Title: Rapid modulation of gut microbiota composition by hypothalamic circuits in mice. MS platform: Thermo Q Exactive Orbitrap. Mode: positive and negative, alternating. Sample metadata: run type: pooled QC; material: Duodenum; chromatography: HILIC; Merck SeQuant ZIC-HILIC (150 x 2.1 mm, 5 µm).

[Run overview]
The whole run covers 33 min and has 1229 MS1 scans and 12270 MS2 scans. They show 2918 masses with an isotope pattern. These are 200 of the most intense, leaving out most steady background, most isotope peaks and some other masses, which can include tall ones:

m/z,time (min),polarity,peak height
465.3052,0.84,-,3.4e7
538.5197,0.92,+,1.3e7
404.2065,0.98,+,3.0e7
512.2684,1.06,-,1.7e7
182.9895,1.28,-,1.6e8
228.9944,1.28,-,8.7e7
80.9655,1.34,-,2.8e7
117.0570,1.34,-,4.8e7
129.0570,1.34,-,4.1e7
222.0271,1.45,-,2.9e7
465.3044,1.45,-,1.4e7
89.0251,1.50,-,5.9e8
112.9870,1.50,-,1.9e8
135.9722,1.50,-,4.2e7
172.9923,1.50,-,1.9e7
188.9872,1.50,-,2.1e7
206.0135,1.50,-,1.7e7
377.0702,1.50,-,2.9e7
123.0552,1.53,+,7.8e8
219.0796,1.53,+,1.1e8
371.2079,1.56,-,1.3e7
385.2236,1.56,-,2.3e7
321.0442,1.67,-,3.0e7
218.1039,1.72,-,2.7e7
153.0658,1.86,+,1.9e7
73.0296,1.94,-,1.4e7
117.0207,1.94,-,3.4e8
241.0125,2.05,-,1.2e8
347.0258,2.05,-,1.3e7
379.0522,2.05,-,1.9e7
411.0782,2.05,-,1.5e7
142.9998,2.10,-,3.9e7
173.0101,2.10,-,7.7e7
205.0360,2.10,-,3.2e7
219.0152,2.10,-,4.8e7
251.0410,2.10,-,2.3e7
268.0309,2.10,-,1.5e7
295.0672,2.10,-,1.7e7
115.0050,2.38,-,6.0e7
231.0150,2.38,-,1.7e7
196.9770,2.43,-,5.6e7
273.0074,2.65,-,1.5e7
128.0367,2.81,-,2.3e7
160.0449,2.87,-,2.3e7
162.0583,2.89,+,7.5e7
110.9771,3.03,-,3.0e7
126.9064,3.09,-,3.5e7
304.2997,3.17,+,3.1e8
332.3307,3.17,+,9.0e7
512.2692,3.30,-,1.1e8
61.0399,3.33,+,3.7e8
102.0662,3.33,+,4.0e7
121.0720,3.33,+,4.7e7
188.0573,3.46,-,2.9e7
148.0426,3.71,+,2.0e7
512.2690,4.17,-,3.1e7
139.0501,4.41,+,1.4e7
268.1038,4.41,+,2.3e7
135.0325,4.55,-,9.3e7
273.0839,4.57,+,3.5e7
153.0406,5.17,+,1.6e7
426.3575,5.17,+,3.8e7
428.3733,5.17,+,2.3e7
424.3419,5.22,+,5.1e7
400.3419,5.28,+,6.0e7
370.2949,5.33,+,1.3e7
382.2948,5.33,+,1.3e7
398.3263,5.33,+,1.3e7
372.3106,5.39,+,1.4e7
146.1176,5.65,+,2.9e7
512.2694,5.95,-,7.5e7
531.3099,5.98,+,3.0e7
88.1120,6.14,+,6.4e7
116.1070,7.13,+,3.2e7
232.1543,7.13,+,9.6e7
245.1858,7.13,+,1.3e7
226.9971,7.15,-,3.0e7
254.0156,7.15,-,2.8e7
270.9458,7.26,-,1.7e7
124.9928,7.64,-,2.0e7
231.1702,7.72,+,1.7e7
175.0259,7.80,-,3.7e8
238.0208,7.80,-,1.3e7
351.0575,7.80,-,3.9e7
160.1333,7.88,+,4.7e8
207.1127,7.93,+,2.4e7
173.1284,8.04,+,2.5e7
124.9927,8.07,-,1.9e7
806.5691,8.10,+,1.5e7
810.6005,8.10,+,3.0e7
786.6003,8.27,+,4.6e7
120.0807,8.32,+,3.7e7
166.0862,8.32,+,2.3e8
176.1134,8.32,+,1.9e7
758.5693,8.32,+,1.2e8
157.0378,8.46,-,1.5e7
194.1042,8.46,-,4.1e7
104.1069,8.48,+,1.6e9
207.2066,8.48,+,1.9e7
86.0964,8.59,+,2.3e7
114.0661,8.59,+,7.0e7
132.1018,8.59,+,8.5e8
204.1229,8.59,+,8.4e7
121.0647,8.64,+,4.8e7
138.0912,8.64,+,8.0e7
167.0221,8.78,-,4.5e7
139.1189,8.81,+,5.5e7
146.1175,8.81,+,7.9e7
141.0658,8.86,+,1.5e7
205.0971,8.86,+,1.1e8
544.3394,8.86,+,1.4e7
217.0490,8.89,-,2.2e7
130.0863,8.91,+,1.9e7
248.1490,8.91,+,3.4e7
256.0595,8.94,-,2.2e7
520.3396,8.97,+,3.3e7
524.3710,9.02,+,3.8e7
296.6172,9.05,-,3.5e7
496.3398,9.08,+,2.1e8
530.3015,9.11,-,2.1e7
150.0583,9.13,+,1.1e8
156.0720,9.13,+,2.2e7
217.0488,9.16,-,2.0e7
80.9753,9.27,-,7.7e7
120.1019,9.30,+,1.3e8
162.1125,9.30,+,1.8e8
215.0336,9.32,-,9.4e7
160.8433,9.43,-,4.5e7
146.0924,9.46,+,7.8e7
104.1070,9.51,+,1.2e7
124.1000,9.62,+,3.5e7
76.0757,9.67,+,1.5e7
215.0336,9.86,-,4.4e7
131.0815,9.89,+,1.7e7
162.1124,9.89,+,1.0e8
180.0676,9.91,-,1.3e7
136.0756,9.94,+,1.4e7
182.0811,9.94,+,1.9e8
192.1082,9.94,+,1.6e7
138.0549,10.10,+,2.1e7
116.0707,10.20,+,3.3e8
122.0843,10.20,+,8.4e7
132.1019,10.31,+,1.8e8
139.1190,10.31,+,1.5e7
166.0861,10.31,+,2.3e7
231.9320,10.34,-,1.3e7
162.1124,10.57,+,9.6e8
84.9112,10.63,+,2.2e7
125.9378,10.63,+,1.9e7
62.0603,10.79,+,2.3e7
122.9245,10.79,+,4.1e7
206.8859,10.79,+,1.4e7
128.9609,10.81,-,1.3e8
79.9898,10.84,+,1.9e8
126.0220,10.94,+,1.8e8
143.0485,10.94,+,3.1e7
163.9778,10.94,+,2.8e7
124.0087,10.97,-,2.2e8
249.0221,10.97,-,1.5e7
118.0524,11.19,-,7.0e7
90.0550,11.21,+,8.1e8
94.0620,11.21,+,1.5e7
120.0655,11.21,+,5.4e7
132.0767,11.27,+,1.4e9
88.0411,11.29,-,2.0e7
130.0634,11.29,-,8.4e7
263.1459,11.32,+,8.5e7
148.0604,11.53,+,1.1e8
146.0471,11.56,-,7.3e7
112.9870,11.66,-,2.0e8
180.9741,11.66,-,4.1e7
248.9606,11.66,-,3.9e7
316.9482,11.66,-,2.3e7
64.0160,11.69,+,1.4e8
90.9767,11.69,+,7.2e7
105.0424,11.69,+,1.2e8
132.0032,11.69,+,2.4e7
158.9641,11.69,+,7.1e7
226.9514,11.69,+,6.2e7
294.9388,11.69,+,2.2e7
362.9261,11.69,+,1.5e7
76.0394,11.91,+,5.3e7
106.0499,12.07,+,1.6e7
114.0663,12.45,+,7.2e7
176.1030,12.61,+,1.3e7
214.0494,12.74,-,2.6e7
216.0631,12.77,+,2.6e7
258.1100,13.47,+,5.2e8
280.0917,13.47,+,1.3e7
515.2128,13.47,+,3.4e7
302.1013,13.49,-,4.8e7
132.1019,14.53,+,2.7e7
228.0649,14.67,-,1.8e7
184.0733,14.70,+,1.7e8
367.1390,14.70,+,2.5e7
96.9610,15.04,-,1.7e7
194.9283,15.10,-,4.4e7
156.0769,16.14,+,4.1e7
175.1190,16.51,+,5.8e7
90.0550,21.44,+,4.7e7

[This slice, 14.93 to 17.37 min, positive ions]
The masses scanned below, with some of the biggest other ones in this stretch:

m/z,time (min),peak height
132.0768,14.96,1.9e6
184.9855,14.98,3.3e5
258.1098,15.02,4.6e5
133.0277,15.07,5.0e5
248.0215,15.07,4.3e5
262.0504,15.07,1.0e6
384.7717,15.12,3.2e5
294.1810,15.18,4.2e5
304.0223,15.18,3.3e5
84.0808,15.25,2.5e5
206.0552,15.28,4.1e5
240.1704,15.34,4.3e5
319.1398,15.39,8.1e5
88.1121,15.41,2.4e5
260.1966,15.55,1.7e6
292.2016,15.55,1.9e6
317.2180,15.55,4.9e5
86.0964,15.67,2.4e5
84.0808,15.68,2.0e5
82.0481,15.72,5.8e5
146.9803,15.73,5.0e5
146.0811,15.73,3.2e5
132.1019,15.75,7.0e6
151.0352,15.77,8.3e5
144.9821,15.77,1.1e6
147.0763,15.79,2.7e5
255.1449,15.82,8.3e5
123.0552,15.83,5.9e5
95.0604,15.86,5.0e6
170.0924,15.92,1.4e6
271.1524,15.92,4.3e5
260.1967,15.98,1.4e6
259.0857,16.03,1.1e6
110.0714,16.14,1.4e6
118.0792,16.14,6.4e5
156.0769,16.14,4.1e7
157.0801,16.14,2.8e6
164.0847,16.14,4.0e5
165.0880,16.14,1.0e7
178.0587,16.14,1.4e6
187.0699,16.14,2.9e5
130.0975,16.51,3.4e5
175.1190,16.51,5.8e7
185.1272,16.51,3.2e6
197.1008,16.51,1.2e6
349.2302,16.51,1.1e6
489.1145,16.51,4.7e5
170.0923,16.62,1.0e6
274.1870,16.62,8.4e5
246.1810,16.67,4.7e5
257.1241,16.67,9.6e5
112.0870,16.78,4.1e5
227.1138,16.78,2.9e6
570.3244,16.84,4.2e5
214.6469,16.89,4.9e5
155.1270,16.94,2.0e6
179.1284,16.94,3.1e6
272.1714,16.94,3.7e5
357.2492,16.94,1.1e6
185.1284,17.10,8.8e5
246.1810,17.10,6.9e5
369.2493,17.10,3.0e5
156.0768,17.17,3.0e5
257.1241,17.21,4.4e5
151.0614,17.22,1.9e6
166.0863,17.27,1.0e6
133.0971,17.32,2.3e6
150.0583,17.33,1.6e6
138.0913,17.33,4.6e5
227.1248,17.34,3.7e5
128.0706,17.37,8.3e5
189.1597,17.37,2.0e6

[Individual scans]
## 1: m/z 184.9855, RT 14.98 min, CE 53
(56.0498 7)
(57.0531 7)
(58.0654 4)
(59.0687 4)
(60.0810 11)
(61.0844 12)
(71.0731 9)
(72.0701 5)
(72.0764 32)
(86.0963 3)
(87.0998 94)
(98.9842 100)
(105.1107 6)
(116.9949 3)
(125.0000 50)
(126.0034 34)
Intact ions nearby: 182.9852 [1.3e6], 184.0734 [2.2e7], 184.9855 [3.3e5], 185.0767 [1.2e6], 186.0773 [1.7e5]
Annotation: Losses from the precursor: C3H2O3 to 98.9842. The spectrum may be mixed.

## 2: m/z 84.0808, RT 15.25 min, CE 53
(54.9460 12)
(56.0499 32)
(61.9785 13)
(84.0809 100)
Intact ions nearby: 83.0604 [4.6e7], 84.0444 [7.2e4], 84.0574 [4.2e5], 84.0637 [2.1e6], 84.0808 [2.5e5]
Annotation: Ion C5H10N+, likely [M+H]+ of C5H9N; structure open. Confidence 0.77. The spectrum may be mixed.
Assigned peaks:
  m/z 56.0499 C3H6N+
  m/z 84.0809 C5H10N+ (precursor)
Chance of each structure for C5H9N [M+H]+:
  Pentanenitrile, CCCCC#N 0.33
  2-Methylbutyronitrile, CCC(C)C#N 0.03
  none of these 0.64

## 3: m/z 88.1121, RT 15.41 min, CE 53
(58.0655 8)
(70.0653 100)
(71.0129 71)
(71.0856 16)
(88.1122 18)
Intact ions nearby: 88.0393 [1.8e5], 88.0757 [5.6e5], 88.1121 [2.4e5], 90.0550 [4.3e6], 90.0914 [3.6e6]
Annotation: Composition C5H14N+; not identified further. The spectrum may be mixed.

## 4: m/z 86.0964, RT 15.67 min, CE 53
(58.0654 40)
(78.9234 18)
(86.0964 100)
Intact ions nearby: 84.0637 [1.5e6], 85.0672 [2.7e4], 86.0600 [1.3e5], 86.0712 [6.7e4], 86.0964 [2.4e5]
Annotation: Ion C5H12N+, likely [M+H]+ of C5H11N; structure open. A better scan would help confirm this. Confidence 0.71.
Assigned peaks:
  m/z 58.0654 C3H8N+
  m/z 86.0964 C5H12N+ (precursor)
Chance of each structure for C5H11N [M+H]+:
  Piperidine, C1CCNCC1 0.31
  2-ethyl-3-methylaziridine, CCC1NC1C 0.11
  2-ethyl-2-methylaziridine, CCC1(C)CN1 0.05
  none of these 0.53

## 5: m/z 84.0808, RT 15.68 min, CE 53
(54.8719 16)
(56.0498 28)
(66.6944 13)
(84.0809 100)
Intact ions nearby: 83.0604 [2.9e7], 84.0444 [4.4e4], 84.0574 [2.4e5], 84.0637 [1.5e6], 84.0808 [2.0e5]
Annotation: Composition C5H10N+; not identified further. A better scan would help confirm this. The spectrum may be mixed.

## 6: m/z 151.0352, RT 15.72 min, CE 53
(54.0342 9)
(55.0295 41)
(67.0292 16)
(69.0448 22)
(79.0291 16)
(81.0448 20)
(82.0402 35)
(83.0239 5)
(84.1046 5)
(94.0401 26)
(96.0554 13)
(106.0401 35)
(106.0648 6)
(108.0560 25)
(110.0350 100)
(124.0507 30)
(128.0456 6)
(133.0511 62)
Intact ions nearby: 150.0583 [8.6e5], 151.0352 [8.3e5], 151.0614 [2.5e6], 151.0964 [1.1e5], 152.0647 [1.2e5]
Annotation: Fragments with one fitting formula: 96.0554 C4H6N3+, 82.0402 C3H4N3+, 81.0448 C4H5N2+. The spectrum may be mixed.

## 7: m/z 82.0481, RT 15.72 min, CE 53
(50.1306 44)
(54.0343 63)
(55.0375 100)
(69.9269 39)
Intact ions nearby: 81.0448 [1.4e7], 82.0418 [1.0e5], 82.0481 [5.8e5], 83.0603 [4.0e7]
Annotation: Composition C4H5N2+; not identified further. What was isolated is the M+1 isotope of that ion.

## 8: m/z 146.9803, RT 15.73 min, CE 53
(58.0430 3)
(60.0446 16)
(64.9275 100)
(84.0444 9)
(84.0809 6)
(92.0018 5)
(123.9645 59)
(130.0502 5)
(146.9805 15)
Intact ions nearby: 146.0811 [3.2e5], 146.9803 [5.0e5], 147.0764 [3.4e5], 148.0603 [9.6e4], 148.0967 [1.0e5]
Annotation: Likely inorganic or metal-containing ion. Confidence 0.80.

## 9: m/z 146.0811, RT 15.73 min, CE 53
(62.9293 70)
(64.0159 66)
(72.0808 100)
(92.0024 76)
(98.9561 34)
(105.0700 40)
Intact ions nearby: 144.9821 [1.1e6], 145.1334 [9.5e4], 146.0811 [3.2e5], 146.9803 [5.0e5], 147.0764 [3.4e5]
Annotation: Ion C6H12NO3+, likely [M+H]+ of C6H11NO3; structure open. Much of the strong signal is not assigned to this ion.

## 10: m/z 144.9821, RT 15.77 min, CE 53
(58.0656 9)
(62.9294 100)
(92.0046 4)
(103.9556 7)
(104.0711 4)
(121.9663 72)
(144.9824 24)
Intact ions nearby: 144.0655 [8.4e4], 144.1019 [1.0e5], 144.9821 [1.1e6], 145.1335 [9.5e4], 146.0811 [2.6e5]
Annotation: Likely inorganic or metal-containing ion. Confidence 0.80.

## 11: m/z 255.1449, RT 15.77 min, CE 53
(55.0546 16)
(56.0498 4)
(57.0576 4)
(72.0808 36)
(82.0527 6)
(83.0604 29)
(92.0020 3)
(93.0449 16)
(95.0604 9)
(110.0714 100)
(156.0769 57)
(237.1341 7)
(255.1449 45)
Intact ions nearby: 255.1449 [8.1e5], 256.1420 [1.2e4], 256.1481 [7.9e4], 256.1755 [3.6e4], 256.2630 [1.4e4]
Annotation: [M+H]+ of C11H18N4O3; probably valylhistidine, CC(C)C(N)C(=O)NC(Cc1cnc[nH]1)C(=O)O or a near isomer. Confidence 0.73. Class: Carboxylic acids and derivatives.
Assigned peaks:
  m/z 55.0546 C4H7+
  m/z 72.0808 C4H10N+
  m/z 83.0604 C4H7N2+
  m/z 93.0449 C5H5N2+
  m/z 95.0604 C5H7N2+
  m/z 110.0714 C5H8N3+
  m/z 156.0769 C6H10N3O2+
  m/z 237.1341 C11H17N4O2+
  m/z 255.1449 C11H19N4O3+ (precursor)

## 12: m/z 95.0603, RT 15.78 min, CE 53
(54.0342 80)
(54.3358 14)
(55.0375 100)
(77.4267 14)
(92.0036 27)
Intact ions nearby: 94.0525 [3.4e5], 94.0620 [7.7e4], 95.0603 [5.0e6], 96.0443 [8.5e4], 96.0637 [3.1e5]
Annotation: Composition C5H7N2+; not identified further. Possibly formed in the source. Much of the strong signal is not assigned to this ion.

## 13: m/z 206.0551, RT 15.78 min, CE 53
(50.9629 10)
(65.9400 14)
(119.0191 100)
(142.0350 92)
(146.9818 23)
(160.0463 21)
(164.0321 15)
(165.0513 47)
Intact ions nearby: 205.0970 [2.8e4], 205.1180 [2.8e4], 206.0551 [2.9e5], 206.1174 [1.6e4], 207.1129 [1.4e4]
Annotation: Composition C5H14NNaO4P+; not identified further. A better scan would help confirm this.

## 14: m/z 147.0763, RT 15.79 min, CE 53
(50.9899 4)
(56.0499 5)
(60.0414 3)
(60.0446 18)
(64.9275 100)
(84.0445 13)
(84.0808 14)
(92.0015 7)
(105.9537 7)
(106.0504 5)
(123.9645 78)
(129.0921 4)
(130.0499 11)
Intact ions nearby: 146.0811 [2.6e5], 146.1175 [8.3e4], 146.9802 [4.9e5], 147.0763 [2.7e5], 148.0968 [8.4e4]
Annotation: Composition C5H11N2O3+; not identified further. Much of the strong signal is not assigned to this ion. The spectrum may be mixed.

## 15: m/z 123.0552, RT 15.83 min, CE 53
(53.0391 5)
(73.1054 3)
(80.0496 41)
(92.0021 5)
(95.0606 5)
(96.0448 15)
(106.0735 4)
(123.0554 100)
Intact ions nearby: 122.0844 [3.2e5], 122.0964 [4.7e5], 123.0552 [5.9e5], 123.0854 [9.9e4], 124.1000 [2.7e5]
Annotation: [M+H]+ of C6H6N2O; best candidate, uncertain: Nicotinamide, NC(=O)c1cccnc1. Confidence 0.62.
Assigned peaks:
  m/z 53.0391 C4H5+
  m/z 80.0496 C5H6N+
  m/z 95.0606 C5H7N2+
  m/z 96.0448 C5H6NO+
  m/z 123.0554 C6H7N2O+ (precursor)
Chance of each structure for C6H6N2O [M+H]+:
  Nicotinamide, NC(=O)c1cccnc1 0.62
  none of these 0.38

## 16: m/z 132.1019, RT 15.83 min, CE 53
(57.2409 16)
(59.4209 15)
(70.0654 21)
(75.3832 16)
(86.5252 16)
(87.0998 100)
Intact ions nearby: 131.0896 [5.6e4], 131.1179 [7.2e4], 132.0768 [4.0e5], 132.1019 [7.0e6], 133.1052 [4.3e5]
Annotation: Composition C6H14NO2+; not identified further. A better scan would help confirm this. Much of the strong signal is not assigned to this ion.

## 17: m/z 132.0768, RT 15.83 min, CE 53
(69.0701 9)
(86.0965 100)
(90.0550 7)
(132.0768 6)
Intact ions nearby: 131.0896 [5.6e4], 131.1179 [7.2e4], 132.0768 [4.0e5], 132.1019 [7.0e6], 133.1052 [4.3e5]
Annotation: Composition C4H10N3O2+; not identified further. Much of the strong signal is not assigned to this ion. The spectrum may be mixed.

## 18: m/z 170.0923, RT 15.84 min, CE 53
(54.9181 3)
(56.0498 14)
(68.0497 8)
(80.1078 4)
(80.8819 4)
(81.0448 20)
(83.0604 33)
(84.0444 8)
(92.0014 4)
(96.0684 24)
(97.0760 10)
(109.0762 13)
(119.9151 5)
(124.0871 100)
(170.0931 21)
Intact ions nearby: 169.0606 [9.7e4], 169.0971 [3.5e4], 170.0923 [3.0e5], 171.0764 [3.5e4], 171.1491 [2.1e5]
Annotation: [M+H]+ of C7H11N3O2, probably 1-Methyl-L-histidine, Cn1cnc(CC(N)C(=O)O)c1. Confidence 0.88.
Assigned peaks:
  m/z 56.0498 C3H6N+
  m/z 68.0497 C4H6N+
  m/z 81.0448 C4H5N2+ (piece *c1cn(C)cn1)
  m/z 83.0604 C4H7N2+ (piece *c1cn(C)cn1)
  m/z 84.0444 C4H6NO+
  m/z 97.0760 C5H9N2+ (piece *Cc1cn(C)cn1)
  m/z 109.0762 C6H9N2+
  m/z 124.0871 C6H10N3+
  m/z 170.0931 C7H12N3O2+ (precursor)
Chance of each structure for C7H11N3O2 [M+H]+:
  1-Methyl-L-histidine, Cn1cnc(CC(N)C(=O)O)c1 0.88
  none of these 0.12

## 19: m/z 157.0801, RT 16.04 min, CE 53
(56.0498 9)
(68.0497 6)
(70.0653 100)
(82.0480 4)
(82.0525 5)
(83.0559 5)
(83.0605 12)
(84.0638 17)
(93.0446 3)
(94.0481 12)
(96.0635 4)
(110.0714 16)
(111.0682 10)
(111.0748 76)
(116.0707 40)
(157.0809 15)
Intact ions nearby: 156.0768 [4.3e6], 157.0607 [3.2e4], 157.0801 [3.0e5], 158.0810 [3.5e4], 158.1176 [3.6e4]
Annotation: [M+H]+ of C6H9N3O2; best candidate, uncertain: histidine, NC(Cc1c[nH]cn1)C(=O)O. What was isolated is the M+1 isotope of that ion. Confidence 0.60.

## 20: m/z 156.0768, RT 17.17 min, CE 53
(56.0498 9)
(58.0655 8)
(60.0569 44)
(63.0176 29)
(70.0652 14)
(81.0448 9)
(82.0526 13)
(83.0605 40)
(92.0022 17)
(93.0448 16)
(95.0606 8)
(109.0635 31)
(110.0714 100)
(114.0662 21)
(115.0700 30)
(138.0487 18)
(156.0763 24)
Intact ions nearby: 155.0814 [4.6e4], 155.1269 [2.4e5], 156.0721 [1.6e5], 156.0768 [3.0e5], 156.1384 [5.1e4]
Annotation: Composition C6H10N3O2+; not identified further. Confidence 1.00.
Assigned peaks:
  m/z 56.0498 C3H6N+
  m/z 58.0655 C3H8N+
  m/z 70.0652 C4H8N+
  m/z 81.0448 C4H5N2+
  m/z 83.0605 C4H7N2+
  m/z 93.0448 C5H5N2+
  m/z 95.0606 C5H7N2+
  m/z 109.0635 C5H7N3+•
  m/z 110.0714 C5H8N3+
  m/z 114.0662 C4H8N3O+
  m/z 156.0763 C6H10N3O2+ (precursor)

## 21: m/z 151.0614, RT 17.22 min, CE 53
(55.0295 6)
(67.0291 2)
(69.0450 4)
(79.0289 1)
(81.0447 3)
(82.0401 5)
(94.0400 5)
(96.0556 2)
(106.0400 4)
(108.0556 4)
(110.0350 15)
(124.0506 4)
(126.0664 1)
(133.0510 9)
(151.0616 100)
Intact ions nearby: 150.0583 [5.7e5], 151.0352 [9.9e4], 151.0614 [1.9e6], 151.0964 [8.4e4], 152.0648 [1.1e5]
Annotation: Level 3: related to the [M+H]+ ion of Hypoxanthine, O=c1[nH]cnc2[nH]cnc12, with +CH2 (+14.0157 Da). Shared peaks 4, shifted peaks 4. That gives C6H6N4O ([M+H]+). The scaffold is a hypothesis.
Assigned peaks:
  m/z 55.0295 C2H3N2+
  m/z 67.0291 C3H3N2+
  m/z 69.0450 C3H5N2+
  m/z 79.0289 C4H3N2+
  m/z 81.0447 C4H5N2+
  m/z 82.0401 C3H4N3+
  m/z 94.0400 C4H4N3+
  m/z 96.0556 C4H6N3+
  m/z 106.0400 C5H4N3+
  m/z 108.0556 C5H6N3+
  m/z 110.0350 C4H4N3O+
  m/z 124.0506 C5H6N3O+
  m/z 133.0510 C6H5N4+
  m/z 151.0616 C6H7N4O+ (precursor)

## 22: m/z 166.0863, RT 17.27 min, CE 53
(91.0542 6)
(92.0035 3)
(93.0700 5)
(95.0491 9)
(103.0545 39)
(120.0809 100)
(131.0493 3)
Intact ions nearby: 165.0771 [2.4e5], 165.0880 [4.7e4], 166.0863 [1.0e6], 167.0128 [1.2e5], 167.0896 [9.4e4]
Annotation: [M+H]+ of Phenylalanine (C9H11NO2); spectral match. O=C(O)C(N)Cc1ccccc1.
Assigned peaks:
  m/z 91.0542 C7H7+ benzyl/tropylium
  m/z 93.0700 C7H9+ (piece *Cc1ccccc1)
  m/z 95.0491 C6H7O+
  m/z 103.0545 C8H7+
  m/z 120.0809 C8H10N+ phenylalanine immonium

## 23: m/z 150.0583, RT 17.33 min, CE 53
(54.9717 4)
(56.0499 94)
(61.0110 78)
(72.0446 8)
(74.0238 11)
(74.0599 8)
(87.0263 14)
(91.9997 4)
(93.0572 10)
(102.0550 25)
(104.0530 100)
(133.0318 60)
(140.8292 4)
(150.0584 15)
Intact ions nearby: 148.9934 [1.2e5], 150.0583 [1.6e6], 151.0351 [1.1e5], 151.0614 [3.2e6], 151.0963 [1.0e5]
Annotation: Level 2: Methionine | C5H11NO2S | [M+H]+ | CSCCC(N)C(=O)O.
Assigned peaks:
  m/z 56.0499 C3H6N+
  m/z 61.0110 C2H5S+
  m/z 74.0238 C2H4NO2+
  m/z 74.0599 C3H8NO+
  m/z 87.0263 C4H7S+
  m/z 102.0550 C4H8NO2+
  m/z 104.0530 C4H10NS+
  m/z 133.0318 C5H9O2S+
  m/z 150.0584 C5H12NO2S+ (precursor)

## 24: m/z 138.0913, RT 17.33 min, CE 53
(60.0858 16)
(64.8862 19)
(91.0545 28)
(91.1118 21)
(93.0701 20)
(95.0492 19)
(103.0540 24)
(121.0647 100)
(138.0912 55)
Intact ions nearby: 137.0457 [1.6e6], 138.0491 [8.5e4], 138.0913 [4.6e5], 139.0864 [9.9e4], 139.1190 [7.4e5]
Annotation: Composition C8H12NO+; not identified further. Confidence 1.00.
Assigned peaks:
  m/z 91.0545 C7H7+
  m/z 93.0701 C7H9+
  m/z 95.0492 C6H7O+
  m/z 103.0540 C8H7+
  m/z 121.0647 C8H9O+
  m/z 138.0912 C8H12NO+ (precursor)

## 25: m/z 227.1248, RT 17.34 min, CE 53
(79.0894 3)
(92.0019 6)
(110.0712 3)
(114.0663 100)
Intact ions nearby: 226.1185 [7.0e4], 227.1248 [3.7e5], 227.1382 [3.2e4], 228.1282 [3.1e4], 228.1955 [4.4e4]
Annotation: Composition C8H15N6O2+; not identified further. Confidence 0.99.
Assigned peaks:
  m/z 114.0663 C4H8N3O+

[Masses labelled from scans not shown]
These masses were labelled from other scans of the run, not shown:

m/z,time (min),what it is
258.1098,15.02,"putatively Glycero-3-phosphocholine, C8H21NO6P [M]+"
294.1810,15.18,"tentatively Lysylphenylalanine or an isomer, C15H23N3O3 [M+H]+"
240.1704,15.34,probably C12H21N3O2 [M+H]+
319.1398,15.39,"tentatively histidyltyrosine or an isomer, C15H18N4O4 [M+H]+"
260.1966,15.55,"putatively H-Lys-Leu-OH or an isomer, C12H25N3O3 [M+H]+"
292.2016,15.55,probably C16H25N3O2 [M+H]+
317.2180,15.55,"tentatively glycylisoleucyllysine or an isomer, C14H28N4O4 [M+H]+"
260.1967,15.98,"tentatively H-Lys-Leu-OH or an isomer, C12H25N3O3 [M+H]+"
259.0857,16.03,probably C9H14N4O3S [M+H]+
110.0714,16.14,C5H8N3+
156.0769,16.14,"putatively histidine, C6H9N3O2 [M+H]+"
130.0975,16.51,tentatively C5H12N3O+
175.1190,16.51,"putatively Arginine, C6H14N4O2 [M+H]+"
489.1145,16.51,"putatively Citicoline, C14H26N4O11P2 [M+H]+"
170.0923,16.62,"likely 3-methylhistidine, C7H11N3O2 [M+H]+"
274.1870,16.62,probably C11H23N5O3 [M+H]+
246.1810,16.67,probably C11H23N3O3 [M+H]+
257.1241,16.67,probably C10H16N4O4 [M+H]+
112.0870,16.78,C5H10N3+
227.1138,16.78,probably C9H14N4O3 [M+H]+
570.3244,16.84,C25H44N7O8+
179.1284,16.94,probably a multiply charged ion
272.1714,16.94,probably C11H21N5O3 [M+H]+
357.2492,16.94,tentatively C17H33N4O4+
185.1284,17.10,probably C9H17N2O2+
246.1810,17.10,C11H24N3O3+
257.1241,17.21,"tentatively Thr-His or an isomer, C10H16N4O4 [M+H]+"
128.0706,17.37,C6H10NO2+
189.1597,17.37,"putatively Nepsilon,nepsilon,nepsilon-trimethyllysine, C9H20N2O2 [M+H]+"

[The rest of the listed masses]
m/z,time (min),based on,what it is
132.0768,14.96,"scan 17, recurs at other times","probably C4H10N3O2+ (the spectrum may be mixed) (perhaps background, or a peak's tail)"
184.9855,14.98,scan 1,unknown
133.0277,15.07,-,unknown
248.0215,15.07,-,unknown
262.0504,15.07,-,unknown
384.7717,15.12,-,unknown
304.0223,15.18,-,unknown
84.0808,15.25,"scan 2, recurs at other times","probably C5H9N [M+H]+ (the spectrum may be mixed) (perhaps background, or a peak's tail)"
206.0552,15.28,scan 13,probably C5H14NNaO4P+
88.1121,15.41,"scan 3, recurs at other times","probably C5H14N+ (the spectrum may be mixed) (perhaps background, or a peak's tail)"
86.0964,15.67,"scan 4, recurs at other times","probably C5H11N [M+H]+ (perhaps background, or a peak's tail)"
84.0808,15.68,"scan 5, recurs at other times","probably C5H10N+ (the spectrum may be mixed) (perhaps background, or a peak's tail)"
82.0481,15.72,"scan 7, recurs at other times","perhaps an isotope peak of C4H5N2+ (perhaps background, or a peak's tail)"
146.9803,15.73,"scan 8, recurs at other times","probably an inorganic or metal-containing ion (perhaps background, or a peak's tail)"
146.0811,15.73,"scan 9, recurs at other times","probably C6H11NO3 [M+H]+ (the spectrum may be mixed) (perhaps background, or a peak's tail)"
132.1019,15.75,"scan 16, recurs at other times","probably C6H14NO2+ (the spectrum may be mixed) (perhaps background, or a peak's tail)"
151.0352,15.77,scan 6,unknown
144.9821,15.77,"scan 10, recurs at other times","probably an inorganic or metal-containing ion (perhaps background, or a peak's tail)"
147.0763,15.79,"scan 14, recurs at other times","probably C5H11N2O3+ (the spectrum may be mixed) (perhaps background, or a peak's tail)"
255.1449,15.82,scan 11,"likely valylhistidine or an isomer, C11H18N4O3 [M+H]+"
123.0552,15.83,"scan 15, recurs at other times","tentatively Nicotinamide, C6H6N2O [M+H]+ (perhaps background, or a peak's tail)"
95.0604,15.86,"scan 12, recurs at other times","probably C5H7N2+ (the spectrum may be mixed) (perhaps background, or a peak's tail)"
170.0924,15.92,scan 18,"likely 1-Methyl-L-histidine, C7H11N3O2 [M+H]+"
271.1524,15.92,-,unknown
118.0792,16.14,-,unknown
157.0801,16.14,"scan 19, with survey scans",probably an isotope peak of 156.0769
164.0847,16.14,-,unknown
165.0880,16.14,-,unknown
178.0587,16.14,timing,probably [M+Na]+ of the molecule that gives 156.0769 (putatively histidine)
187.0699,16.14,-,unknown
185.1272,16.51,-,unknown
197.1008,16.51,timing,probably [M+Na]+ of the molecule that gives 175.1190 (putatively Arginine)
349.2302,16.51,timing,probably [2M+H]+ of the molecule that gives 175.1190 (putatively Arginine)
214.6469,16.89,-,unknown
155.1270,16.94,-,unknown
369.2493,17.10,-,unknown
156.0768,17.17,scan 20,C6H10N3O2+
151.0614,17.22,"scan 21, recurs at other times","probably C6H6N4O [M+H]+ (perhaps background, or a peak's tail)"
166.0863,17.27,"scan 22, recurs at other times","putatively Phenylalanine, C9H11NO2 [M+H]+ (perhaps background, or a peak's tail)"
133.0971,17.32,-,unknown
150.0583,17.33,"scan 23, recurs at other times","putatively Methionine, C5H11NO2S [M+H]+ (perhaps background, or a peak's tail)"
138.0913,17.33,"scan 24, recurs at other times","C8H12NO+ (perhaps background, or a peak's tail)"
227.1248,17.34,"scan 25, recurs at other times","C8H15N6O2+ (perhaps background, or a peak's tail)"

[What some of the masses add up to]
- At 16.14 min, 2 masses probably come from one molecule, putatively histidine (C6H9N3O2): 156.0769 [M+H]+ and 178.0587 [M+Na]+.
- At 16.51 min, 3 masses probably come from one molecule, putatively Arginine (C6H14N4O2): 175.1190 [M+H]+, 197.1008 [M+Na]+ and 349.2302 [2M+H]+.